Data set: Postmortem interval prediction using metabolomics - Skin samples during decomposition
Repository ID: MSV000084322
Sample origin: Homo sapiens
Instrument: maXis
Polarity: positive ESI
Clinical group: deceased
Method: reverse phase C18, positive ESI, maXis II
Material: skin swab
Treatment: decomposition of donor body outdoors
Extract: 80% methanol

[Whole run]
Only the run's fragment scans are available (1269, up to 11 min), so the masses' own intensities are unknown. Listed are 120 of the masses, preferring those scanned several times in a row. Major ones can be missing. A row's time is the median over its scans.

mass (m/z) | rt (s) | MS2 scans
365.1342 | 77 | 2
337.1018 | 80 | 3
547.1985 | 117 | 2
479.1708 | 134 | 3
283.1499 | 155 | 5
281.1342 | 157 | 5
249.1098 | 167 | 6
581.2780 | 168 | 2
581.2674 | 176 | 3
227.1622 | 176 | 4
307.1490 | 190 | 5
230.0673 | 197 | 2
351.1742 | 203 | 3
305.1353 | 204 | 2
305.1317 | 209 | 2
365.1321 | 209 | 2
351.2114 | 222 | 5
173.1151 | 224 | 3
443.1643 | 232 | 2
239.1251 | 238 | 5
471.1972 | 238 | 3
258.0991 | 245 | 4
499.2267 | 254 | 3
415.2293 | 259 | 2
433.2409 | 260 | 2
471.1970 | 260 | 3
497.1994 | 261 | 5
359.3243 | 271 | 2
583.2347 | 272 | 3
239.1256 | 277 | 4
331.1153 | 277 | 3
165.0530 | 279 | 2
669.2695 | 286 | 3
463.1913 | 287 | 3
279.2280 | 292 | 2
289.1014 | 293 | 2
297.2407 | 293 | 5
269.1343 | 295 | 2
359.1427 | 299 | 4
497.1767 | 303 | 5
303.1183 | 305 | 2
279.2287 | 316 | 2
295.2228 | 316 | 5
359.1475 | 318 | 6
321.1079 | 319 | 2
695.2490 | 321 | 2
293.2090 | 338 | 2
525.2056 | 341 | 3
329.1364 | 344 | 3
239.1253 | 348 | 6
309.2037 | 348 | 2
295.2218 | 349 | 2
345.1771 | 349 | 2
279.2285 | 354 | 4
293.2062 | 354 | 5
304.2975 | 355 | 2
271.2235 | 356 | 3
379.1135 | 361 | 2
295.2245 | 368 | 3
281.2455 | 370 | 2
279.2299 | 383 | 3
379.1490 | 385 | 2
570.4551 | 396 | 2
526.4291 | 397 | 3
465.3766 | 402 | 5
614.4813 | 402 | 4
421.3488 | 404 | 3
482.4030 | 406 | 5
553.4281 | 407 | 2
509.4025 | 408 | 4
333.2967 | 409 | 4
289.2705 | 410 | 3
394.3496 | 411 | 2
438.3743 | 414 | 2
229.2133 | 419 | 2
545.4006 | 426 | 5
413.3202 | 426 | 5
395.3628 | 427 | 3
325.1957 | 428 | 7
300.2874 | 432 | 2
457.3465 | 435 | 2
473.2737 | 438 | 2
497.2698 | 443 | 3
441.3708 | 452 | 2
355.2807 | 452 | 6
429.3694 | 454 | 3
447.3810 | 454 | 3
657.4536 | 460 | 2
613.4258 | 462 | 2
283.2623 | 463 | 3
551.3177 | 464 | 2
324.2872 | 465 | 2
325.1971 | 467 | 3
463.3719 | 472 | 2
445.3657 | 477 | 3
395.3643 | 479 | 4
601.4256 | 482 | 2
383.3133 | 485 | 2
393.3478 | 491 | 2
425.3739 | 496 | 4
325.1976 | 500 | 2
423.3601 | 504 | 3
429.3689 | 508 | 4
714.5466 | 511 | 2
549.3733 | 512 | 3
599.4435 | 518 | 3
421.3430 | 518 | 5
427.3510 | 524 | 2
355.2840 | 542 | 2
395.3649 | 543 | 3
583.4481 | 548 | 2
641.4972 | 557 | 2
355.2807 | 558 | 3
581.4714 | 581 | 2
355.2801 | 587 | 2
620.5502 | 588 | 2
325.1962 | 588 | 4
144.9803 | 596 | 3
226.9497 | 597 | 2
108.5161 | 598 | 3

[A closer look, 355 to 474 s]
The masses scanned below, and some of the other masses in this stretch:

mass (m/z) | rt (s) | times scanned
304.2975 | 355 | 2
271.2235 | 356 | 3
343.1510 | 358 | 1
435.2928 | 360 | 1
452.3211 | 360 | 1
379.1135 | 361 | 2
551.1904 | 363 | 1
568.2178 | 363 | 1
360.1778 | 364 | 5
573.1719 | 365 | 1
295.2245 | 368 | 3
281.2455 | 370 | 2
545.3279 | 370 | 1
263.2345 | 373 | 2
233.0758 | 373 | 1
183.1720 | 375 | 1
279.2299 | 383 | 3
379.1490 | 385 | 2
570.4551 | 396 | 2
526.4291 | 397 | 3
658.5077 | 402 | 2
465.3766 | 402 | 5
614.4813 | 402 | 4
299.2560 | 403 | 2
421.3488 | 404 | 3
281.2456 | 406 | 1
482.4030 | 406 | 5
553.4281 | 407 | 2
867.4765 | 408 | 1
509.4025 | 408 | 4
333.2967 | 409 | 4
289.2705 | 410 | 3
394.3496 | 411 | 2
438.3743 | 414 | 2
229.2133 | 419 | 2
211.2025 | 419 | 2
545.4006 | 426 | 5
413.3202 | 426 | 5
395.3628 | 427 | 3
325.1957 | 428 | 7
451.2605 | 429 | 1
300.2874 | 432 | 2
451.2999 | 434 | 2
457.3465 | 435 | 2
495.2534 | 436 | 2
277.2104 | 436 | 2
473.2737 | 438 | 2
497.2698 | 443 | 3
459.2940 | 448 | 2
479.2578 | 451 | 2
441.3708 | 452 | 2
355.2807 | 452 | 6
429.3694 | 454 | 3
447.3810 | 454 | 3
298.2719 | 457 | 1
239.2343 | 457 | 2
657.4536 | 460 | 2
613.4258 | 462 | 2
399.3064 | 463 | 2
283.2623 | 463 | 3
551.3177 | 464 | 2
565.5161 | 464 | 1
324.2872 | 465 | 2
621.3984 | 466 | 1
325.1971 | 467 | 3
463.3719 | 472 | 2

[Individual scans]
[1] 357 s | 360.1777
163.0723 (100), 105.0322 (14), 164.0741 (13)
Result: Ion formula C20H26NO5+; adduct and structure open. A better scan would help confirm this. Some main peaks are unassigned, so the spectrum may be mixed.

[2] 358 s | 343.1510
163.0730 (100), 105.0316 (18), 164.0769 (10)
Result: Ion formula C20H23O5+; adduct and structure open. A better scan would help confirm this. Some main peaks are unassigned, so the spectrum may be mixed.

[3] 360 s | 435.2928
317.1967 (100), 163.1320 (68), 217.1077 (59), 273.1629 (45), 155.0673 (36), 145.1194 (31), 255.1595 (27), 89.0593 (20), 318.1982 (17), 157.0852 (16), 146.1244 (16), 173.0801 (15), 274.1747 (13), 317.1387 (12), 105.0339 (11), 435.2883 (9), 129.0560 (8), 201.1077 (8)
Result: Fragment formulas: 317.1967 C16H29O6+, 163.1320 C8H19O3+. [M+H]+ of C22H42O8; best candidate, uncertain: Bis[2-(2-butoxyethoxy)ethyl] hexandioate, CCCCOCCOCCOC(=O)CCCCC(=O)OCCOCCOCCCC.
Chance of each structure for C22H42O8 [M+H]+: 0.64 Bis[2-(2-butoxyethoxy)ethyl] hexandioate, CCCCOCCOCCOC(=O)CCCCC(=O)OCCOCCOCCCC; 0.08 bis[2-[2-(2-methylpropoxy)ethoxy]ethyl] hexanedioate, CC(C)COCCOCCOC(=O)CCCCC(=O)OCCOCCOCC(C)C; 0.04 bis[2-(2-butoxyethoxy)ethyl] 2-propylpropanedioate, CCCCOCCOCCOC(=O)C(CCC)C(=O)OCCOCCOCCCC; 0.03 bis[2-(2-butoxyethoxy)ethyl] 3-methylpentanedioate, CCCCOCCOCCOC(=O)CC(C)CC(=O)OCCOCCOCCCC; 0.21 none of these

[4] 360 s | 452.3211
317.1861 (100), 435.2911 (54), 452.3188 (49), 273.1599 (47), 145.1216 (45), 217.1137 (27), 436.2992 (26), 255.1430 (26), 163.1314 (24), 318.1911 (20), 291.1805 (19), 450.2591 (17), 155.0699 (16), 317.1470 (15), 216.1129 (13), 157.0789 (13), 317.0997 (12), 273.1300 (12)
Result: Comes out with scan 3, and together they fit one molecule, C22H42O8, as [M+H]+ there and [M+NH4]+ here. The ion is then C22H46NO8+.

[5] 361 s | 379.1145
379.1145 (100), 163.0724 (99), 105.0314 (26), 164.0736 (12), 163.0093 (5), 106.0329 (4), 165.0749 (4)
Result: C20H20NaO6+; most likely C20H20O6 as [M+Na]+. No structure assigned. Likely class: Benzene and substituted derivatives.
Chance of each structure for C20H20O6 [M+Na]+: 0.06 CC(COC(=O)C(C)OC(=O)c1ccccc1)OC(=O)c1ccccc1 (in silico); 0.04 CC(COC(=O)c1ccccc1)OC(=O)C(C)OC(=O)c1ccccc1 (in silico); 0.90 none of these

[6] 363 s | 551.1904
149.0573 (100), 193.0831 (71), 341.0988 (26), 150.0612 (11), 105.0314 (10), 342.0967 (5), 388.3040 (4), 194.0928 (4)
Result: Ion formula probably C30H31O10+. This ion alone may not settle the call. Some main peaks are unassigned, so the spectrum may be mixed.

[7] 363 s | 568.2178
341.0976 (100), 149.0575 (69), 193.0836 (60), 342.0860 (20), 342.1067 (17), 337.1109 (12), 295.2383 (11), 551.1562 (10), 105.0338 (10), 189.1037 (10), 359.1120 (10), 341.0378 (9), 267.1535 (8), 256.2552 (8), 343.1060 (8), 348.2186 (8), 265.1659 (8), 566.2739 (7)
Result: Ion formula C30H34NO10+; adduct and structure open. A better scan would help confirm this. Some main peaks are unassigned, so the spectrum may be mixed.

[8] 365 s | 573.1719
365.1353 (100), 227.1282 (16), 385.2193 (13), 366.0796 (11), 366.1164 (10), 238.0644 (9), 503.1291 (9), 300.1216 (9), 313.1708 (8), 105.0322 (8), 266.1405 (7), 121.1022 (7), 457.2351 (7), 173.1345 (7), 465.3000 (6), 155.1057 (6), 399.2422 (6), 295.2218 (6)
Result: C30H30NaO10+; most likely C30H30O10 as [M+Na]+. No structure assigned. A better scan would help confirm this.
Chance of each structure for C30H30O10 [M+Na]+: 0.13 O=C(OCCOCCOC(=O)c1ccccc1C(=O)OCCOCCOC(=O)c1ccccc1)c1ccccc1 (in silico); 0.87 none of these

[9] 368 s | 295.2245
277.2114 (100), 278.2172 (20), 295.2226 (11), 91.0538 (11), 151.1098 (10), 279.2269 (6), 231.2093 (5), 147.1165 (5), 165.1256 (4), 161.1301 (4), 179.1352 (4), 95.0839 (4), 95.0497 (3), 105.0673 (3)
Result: Assigned ions: 231.2093 C17H27+, 147.1165 C11H15+, 91.0538 C7H7+. Ion formula probably C18H31O3+.

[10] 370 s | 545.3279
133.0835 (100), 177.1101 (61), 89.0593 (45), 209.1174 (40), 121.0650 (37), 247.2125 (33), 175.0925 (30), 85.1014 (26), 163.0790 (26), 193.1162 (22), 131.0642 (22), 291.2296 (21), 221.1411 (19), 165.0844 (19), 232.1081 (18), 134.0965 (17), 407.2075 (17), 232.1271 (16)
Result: Fragments with one fitting formula: 89.0593 C4H9O2+, 85.1014 C6H13+. No confident formula. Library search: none.

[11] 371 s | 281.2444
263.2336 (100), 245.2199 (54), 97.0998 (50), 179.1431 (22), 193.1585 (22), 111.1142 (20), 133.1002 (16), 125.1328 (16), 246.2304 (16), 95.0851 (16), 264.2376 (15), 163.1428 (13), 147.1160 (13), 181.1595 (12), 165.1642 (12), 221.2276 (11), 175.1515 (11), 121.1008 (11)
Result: Neutral losses: H2O to 263.2336. Fragments: 193.1585 C13H21O+, 179.1431 C12H19O+, 97.0998 C7H13+. Ion formula C18H33O2+; adduct and structure open.

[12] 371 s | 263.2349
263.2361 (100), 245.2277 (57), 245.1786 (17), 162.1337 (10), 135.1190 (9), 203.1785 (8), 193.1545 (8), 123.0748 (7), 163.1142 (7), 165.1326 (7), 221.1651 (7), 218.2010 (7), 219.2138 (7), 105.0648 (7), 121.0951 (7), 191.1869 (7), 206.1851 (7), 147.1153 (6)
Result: Assigned ions: 245.2277 C18H29+, 203.1785 C15H23+, 147.1153 C11H15+. Ion formula probably C18H31O+.

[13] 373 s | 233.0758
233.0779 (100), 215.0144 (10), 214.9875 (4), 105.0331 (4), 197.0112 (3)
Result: Ion formula C11H14NaO4+; adduct and structure open. This ion alone may not settle the call.

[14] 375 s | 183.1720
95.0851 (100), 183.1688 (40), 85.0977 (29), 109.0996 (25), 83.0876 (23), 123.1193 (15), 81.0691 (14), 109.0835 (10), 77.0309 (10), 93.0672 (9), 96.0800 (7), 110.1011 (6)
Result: Tentatively Dodecanoic acid, CCCCCCCCCCCC(=O)O or a related isomer (C12H24O2, [M+H-H2O]+). A better scan would help confirm this.

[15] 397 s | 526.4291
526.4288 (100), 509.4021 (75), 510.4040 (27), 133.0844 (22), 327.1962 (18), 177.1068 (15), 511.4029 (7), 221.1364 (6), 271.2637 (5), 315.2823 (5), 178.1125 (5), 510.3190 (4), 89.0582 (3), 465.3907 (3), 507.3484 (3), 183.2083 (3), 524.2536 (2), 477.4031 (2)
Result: Fragment formulas: 509.4021 C27H57O8+, 271.2637 C17H35O2+. Ion formula C27H60NO8+; adduct and structure open. Likely class: Organooxygen compounds.

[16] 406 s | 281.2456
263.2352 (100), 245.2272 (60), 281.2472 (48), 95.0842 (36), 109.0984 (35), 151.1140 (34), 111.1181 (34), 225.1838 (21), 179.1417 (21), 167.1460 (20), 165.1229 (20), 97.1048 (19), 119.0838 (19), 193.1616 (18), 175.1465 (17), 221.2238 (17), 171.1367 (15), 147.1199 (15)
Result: Assigned product ions: 263.2352 C18H31O+, 245.2272 C18H29+, 111.1181 C8H15+, 95.0842 C7H11+. Ion formula C18H33O2+; adduct and structure open.

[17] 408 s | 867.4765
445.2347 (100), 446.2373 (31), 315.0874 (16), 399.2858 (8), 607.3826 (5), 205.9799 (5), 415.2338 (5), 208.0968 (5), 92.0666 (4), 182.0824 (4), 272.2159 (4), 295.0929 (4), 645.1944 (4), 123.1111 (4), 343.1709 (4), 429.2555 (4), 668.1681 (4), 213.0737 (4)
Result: Ion formula probably C40H78NaO14P2+. A better scan would help confirm this.

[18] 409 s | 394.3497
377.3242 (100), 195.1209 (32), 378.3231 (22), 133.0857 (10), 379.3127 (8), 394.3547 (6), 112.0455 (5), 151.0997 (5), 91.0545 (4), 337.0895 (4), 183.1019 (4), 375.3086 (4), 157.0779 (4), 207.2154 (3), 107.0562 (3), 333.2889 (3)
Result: Ion formula C21H48NO5+; adduct and structure open. Likely class: Organooxygen compounds.

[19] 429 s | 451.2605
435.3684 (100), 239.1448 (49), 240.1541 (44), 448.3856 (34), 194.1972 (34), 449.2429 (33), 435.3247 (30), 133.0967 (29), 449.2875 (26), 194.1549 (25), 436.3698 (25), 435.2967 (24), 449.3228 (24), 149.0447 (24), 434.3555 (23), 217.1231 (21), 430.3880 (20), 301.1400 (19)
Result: Ion formula probably C23H40NaO7+. This ion alone may not settle the call.

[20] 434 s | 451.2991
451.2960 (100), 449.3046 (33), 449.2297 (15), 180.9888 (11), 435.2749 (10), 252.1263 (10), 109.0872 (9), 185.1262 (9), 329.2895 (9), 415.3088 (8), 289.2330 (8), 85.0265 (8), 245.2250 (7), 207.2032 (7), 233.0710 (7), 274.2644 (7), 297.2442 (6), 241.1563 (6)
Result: No confident formula. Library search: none.

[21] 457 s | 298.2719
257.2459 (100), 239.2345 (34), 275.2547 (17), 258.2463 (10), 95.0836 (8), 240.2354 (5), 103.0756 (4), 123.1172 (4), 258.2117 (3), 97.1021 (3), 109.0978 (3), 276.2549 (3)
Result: Assigned product ions: 257.2459 C16H33O2+, 239.2345 C16H31O+, 103.0756 C5H11O2+. Ion formula C18H36NO2+; adduct and structure open.

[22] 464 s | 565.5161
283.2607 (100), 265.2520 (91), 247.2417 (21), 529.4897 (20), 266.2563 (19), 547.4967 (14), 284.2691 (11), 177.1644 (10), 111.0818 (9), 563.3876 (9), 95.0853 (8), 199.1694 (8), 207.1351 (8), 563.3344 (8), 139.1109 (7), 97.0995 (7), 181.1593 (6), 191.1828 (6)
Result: Ion formula C36H69O4+; adduct and structure open.

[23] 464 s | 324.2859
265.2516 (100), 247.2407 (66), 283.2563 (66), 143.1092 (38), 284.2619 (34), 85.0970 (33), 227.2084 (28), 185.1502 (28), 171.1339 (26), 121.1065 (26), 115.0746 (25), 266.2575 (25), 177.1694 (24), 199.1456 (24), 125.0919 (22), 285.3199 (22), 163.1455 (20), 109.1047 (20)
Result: Ion formula probably C20H38NO2+. A better scan would help confirm this. Some main peaks are unassigned, so the spectrum may be mixed.

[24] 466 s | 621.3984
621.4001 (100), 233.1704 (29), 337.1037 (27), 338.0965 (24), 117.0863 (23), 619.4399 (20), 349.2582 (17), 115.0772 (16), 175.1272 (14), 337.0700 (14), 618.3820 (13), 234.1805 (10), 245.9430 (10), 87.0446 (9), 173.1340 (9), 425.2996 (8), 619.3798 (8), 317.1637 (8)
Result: Fragments with one fitting formula: 115.0772 C6H11O2+, 87.0446 C4H7O2+. No confident formula. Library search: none.

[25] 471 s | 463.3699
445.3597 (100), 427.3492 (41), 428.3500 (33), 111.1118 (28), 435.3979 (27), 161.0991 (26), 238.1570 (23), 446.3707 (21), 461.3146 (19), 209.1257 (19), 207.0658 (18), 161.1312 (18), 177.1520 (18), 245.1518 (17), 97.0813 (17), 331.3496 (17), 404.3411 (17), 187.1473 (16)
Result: Neutral losses: H2O to 445.3597, 2 H2O to 427.3492. No confident formula. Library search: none.

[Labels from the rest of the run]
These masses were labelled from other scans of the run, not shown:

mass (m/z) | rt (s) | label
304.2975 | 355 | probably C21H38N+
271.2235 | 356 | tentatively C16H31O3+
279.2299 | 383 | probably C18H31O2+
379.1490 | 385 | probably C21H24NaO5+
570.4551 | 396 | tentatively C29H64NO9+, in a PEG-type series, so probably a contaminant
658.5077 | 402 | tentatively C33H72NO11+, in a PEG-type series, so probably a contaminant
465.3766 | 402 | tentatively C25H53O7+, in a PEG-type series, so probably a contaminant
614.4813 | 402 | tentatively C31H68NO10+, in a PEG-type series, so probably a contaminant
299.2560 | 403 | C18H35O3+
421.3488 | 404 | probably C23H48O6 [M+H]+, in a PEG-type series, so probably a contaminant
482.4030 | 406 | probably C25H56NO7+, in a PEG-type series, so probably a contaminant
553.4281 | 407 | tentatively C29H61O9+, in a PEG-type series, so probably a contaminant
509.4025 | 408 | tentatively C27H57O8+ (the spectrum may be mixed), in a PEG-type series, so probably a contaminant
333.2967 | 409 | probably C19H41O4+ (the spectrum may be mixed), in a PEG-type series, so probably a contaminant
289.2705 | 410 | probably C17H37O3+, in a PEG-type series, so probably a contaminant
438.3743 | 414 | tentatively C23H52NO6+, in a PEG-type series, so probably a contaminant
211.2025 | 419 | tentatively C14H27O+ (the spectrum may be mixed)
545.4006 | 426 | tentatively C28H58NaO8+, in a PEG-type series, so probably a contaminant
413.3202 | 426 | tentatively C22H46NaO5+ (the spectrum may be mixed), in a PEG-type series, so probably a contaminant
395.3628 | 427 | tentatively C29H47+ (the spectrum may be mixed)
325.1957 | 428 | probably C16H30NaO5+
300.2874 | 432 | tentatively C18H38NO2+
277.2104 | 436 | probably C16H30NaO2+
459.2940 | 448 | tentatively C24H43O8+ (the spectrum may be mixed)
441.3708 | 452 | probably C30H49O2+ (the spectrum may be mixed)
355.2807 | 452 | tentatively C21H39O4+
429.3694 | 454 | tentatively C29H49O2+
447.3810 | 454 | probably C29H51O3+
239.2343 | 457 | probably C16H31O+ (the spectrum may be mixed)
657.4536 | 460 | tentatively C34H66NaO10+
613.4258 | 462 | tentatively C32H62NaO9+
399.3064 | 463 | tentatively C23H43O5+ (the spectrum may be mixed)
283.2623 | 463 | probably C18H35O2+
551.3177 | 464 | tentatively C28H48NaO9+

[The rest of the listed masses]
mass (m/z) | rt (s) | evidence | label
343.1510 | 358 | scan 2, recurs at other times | probably C20H23O5+ (the spectrum may be mixed) (perhaps background, or a peak's tail)
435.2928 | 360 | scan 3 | tentatively Bis[2-(2-butoxyethoxy)ethyl] hexandioate, C22H42O8 [M+H]+, usually a lab contaminant
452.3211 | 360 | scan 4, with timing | probably [M+NH4]+ of the molecule that gives 435.2928 (tentatively Bis[2-(2-butoxyethoxy)ethyl] hexandioate), usually a lab contaminant
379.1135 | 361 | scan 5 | probably C20H20O6 [M+Na]+
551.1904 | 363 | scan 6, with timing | probably [M+H]+ of the molecule that gives 573.1719 (C30H30O10)
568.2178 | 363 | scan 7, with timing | probably [M+NH4]+ of the molecule that gives 573.1719 (C30H30O10)
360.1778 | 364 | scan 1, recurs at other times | probably C20H26NO5+ (the spectrum may be mixed) (perhaps background, or a peak's tail)
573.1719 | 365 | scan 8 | probably C30H30O10 [M+Na]+
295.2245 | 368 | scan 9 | tentatively C18H31O3+
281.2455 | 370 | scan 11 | probably C18H33O2+
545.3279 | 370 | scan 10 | unknown
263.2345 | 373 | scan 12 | tentatively C18H31O+
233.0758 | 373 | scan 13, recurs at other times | probably C11H14NaO4+ (perhaps background, or a peak's tail)
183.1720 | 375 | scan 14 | tentatively Dodecanoic acid or an isomer, C12H24O2 [M+H-H2O]+
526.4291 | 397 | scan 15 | C27H60NO8+, in a PEG-type series, so probably a contaminant
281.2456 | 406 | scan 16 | C18H33O2+
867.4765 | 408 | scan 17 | tentatively C40H78NaO14P2+
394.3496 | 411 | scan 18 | C21H48NO5+, in a PEG-type series, so probably a contaminant
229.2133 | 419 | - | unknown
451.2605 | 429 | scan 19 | tentatively C23H40NaO7+
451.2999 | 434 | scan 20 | unknown
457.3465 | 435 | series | probably an ethoxylated polymer, in a series 44.026 Da apart in neutral mass
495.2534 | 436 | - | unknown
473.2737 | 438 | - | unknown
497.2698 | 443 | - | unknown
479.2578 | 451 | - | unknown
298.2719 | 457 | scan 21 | C18H36NO2+
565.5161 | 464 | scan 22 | C36H69O4+
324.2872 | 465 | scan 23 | tentatively C20H38NO2+ (the spectrum may be mixed)
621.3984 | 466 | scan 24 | unknown
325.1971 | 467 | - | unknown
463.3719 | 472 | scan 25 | unknown

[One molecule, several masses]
- At 360 s, 2 masses probably come from one molecule, tentatively Bis[2-(2-butoxyethoxy)ethyl] hexandioate (C22H42O8), usually a lab contaminant: 435.2928 [M+H]+ and 452.3211 [M+NH4]+.
- At 365 s, 3 masses probably come from one molecule, C30H30O10: 573.1719 [M+Na]+, 551.1904 [M+H]+ and 568.2178 [M+NH4]+.